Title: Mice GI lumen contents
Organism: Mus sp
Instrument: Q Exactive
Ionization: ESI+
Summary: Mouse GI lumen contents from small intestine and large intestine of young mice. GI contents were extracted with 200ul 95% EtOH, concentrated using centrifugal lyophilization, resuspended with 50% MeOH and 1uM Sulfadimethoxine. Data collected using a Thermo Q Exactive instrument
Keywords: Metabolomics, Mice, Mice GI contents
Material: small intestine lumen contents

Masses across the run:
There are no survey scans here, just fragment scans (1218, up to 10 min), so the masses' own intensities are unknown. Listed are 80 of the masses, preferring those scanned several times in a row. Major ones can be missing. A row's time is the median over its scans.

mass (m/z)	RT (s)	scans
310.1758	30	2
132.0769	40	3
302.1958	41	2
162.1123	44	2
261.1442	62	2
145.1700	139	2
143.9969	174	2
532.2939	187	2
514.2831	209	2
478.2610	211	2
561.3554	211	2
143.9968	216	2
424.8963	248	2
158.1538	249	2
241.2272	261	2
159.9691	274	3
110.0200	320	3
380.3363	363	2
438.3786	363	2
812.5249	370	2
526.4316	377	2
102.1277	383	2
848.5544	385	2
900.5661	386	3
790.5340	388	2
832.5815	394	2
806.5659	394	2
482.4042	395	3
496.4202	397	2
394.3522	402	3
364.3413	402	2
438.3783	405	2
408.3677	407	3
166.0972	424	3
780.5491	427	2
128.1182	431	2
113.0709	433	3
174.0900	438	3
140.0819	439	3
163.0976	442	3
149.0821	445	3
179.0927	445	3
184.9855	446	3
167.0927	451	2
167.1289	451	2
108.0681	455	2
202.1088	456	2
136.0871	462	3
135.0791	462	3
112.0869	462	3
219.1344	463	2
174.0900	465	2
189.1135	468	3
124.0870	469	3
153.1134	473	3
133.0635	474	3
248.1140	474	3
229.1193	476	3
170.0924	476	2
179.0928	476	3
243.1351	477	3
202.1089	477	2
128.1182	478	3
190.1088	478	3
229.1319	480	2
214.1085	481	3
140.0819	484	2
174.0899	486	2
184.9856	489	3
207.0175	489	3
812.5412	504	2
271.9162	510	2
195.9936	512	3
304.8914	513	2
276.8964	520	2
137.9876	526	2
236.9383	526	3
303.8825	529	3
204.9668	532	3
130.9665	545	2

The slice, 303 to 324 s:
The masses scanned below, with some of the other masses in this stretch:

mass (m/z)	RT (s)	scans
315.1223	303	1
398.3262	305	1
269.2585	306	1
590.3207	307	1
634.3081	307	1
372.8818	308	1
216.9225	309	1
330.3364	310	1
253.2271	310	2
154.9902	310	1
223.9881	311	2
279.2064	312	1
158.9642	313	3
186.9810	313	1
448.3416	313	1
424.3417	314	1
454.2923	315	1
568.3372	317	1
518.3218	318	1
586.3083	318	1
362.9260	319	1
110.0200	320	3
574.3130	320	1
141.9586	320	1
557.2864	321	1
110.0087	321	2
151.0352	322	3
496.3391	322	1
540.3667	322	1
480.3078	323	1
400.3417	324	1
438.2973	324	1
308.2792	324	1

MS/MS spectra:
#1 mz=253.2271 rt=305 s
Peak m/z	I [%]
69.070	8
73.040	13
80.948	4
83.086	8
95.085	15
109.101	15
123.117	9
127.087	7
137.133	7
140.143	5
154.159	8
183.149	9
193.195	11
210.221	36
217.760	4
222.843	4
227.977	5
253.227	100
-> Tentative composition C15H29N2O+.
Peak formulas, by exact mass:
  m/z 69.070 C5H9+
  m/z 73.040 C2H5N2O+
  m/z 83.086 C6H11+
  m/z 95.085 C7H11+
  m/z 109.101 C8H13+
  m/z 123.117 C9H15+
  m/z 127.087 C6H11N2O+
  m/z 137.133 C10H17+
  m/z 140.143 C9H18N+
  m/z 154.159 C10H20N+ (loss of C5H9NO)
  m/z 183.149 C10H19N2O+ (loss of C5H10)
  m/z 193.195 C14H25+ (loss of CH4N2O)
  m/z 210.221 C14H28N+ (loss of HNCO)
  m/z 253.227 precursor

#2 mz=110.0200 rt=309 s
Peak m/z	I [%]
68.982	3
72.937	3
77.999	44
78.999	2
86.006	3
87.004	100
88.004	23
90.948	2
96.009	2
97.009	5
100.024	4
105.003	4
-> Likely inorganic or metal-containing ion.

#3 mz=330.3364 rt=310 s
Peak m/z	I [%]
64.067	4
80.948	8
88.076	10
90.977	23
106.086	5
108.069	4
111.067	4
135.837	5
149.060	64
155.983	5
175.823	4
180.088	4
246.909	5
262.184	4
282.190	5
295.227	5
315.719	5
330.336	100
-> Ion formula C20H44NO2+; adduct and structure open. This scan alone may not settle the call.

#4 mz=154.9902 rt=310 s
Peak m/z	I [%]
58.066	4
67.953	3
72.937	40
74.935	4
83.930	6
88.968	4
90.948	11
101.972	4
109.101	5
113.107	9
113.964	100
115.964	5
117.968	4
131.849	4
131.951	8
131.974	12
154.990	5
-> Likely inorganic or metal-containing ion.

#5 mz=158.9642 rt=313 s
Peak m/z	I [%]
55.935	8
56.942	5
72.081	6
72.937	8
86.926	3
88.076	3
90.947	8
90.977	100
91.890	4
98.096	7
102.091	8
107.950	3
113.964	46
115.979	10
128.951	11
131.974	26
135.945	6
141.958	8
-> Likely salt cluster ion.

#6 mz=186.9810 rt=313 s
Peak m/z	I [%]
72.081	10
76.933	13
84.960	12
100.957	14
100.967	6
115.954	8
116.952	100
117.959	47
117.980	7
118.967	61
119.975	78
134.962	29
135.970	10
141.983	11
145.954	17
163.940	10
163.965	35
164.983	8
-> Likely inorganic or metal-containing ion.

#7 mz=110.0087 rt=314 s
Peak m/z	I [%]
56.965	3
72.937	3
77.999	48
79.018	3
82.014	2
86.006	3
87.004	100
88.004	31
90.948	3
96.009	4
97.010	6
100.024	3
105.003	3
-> Probably not a sample metabolite as such: magnesium adduct ion, MgC3H4NO2+.

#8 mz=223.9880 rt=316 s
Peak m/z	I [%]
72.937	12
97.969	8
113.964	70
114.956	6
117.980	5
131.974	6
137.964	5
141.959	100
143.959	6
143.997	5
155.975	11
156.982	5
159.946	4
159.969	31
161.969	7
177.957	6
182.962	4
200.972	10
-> Likely inorganic or metal-containing ion.

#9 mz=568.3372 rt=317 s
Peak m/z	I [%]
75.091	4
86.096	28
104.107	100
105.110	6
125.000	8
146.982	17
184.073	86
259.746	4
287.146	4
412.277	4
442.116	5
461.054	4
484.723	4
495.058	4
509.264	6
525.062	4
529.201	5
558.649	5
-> Probably LPC 22:6, C30H50NO7P, as [M+H]+. This scan alone may not settle the call.
Peak formulas, by exact mass:
  m/z 86.096 C5H12N+
  m/z 104.107 C5H14NO+
  m/z 125.000 C2H6O4P+
  m/z 184.073 C5H15NO4P+
  m/z 509.264 C27H42O7P+ (loss of C3H9N)

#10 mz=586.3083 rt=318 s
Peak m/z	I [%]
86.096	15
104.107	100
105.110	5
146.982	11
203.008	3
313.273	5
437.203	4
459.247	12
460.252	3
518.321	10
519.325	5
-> Low-mass fragments fit 104.107 C5H14NO+, 86.096 C5H12N+.

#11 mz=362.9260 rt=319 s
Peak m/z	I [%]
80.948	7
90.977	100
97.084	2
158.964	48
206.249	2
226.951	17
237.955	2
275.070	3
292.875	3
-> Likely salt cluster ion.

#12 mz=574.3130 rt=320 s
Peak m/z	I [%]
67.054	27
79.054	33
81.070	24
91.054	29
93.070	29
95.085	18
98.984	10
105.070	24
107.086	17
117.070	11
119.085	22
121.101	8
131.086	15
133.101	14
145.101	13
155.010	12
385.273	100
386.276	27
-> Tentatively the lipid LPG 22:6 (C28H45O9P, [M+NH4]+).
Peak formulas, by exact mass:
  m/z 67.054 C5H7+
  m/z 79.054 C6H7+
  m/z 81.070 C6H9+
  m/z 91.054 C7H7+
  m/z 93.070 C7H9+
  m/z 95.085 C7H11+
  m/z 98.984 H4O4P+
  m/z 105.070 C8H9+
  m/z 107.086 C8H11+
  m/z 117.070 C9H9+
  m/z 119.085 C9H11+
  m/z 121.101 C9H13+
  m/z 131.086 C10H11+
  m/z 133.101 C10H13+
  m/z 145.101 C11H13+
  m/z 155.010 C3H8O5P+
  m/z 385.273 C25H37O3+

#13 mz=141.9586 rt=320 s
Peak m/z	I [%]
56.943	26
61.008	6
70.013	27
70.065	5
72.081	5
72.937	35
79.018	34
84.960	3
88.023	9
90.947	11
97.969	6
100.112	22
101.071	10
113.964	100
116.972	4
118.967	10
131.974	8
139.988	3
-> Likely inorganic or metal-containing ion.

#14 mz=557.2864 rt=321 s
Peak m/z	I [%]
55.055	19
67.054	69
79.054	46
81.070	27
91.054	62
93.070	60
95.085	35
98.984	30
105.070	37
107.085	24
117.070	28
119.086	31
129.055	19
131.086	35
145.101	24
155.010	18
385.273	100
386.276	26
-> Elutes with scan 12, and together they fit one molecule, C28H45O9P, as [M+NH4]+ there and [M+H]+ here. Tentatively the lipid LPG 22:6 (C28H45O9P, [M+H]+).
Peak formulas, by exact mass:
  m/z 55.055 C4H7+
  m/z 67.054 C5H7+
  m/z 79.054 C6H7+
  m/z 81.070 C6H9+
  m/z 91.054 C7H7+
  m/z 93.070 C7H9+
  m/z 95.085 C7H11+
  m/z 98.984 H4O4P+
  m/z 105.070 C8H9+
  m/z 107.085 C8H11+
  m/z 117.070 C9H9+
  m/z 119.086 C9H11+
  m/z 129.055 C6H9O3+
  m/z 131.086 C10H11+
  m/z 145.101 C11H13+
  m/z 155.010 C3H8O5P+
  m/z 385.273 C25H37O3+

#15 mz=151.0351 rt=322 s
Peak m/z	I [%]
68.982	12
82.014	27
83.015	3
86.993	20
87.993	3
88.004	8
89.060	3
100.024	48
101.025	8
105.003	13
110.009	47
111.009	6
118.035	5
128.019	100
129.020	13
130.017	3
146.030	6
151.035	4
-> Probably not a sample metabolite as such: magnesium adduct ion, MgC5H7N2O2+.

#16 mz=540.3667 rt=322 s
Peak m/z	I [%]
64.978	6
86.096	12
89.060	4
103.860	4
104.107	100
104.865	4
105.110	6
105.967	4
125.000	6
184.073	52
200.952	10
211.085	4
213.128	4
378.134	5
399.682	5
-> Tentatively the lipid LPC 18:0;O (C26H54NO8P, [M+H]+).
Peak formulas, by exact mass:
  m/z 86.096 C5H12N+
  m/z 89.060 C4H9O2+
  m/z 104.107 C5H14NO+
  m/z 125.000 C2H6O4P+
  m/z 184.073 C5H15NO4P+

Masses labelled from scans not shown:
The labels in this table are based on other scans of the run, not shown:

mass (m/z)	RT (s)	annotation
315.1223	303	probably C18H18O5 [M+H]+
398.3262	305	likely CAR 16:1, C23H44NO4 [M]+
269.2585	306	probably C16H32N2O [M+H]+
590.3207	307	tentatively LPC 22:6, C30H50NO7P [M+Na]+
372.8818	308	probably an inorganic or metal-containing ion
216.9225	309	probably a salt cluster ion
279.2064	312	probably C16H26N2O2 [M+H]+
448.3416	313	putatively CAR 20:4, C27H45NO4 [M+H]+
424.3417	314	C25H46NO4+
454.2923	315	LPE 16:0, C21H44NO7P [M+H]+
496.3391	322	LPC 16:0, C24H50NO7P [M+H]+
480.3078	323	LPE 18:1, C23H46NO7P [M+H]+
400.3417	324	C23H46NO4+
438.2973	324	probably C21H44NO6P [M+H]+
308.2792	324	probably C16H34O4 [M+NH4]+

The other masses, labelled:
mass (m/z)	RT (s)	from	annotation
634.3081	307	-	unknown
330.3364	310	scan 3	probably C20H44NO2+
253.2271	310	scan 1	tentatively C15H29N2O+
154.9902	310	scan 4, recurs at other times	probably an inorganic or metal-containing ion (perhaps background, or a peak's tail)
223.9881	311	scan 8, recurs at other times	probably an inorganic or metal-containing ion (perhaps background, or a peak's tail)
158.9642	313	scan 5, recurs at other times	probably a salt cluster ion (perhaps background, or a peak's tail)
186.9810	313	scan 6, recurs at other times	probably an inorganic or metal-containing ion (perhaps background, or a peak's tail)
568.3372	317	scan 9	likely LPC 22:6, C30H50NO7P [M+H]+
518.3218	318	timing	probably [M+Na]+ of the molecule that gives 496.3391 (LPC 16:0)
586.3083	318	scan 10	unknown
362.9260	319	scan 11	probably a salt cluster ion
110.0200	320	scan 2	probably an inorganic or metal-containing ion
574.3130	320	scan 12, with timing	probably [M+NH4]+ of the molecule that gives 557.2864 (tentatively LPG 22:6)
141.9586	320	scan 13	probably an inorganic or metal-containing ion
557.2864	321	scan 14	tentatively LPG 22:6, C28H45O9P [M+H]+
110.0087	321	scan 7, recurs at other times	probably a magnesium adduct ion (perhaps background, or a peak's tail)
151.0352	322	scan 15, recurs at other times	probably a magnesium adduct ion (perhaps background, or a peak's tail)
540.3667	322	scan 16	tentatively LPC 18:0;O, C26H54NO8P [M+H]+

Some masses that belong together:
- At 321 s, 2 masses probably come from one molecule, tentatively LPG 22:6 (C28H45O9P): 557.2864 [M+H]+ and 574.3130 [M+NH4]+.
- At 322 s, 2 masses probably come from one molecule, LPC 16:0 (C24H50NO7P): 496.3391 [M+H]+ and 518.3218 [M+Na]+.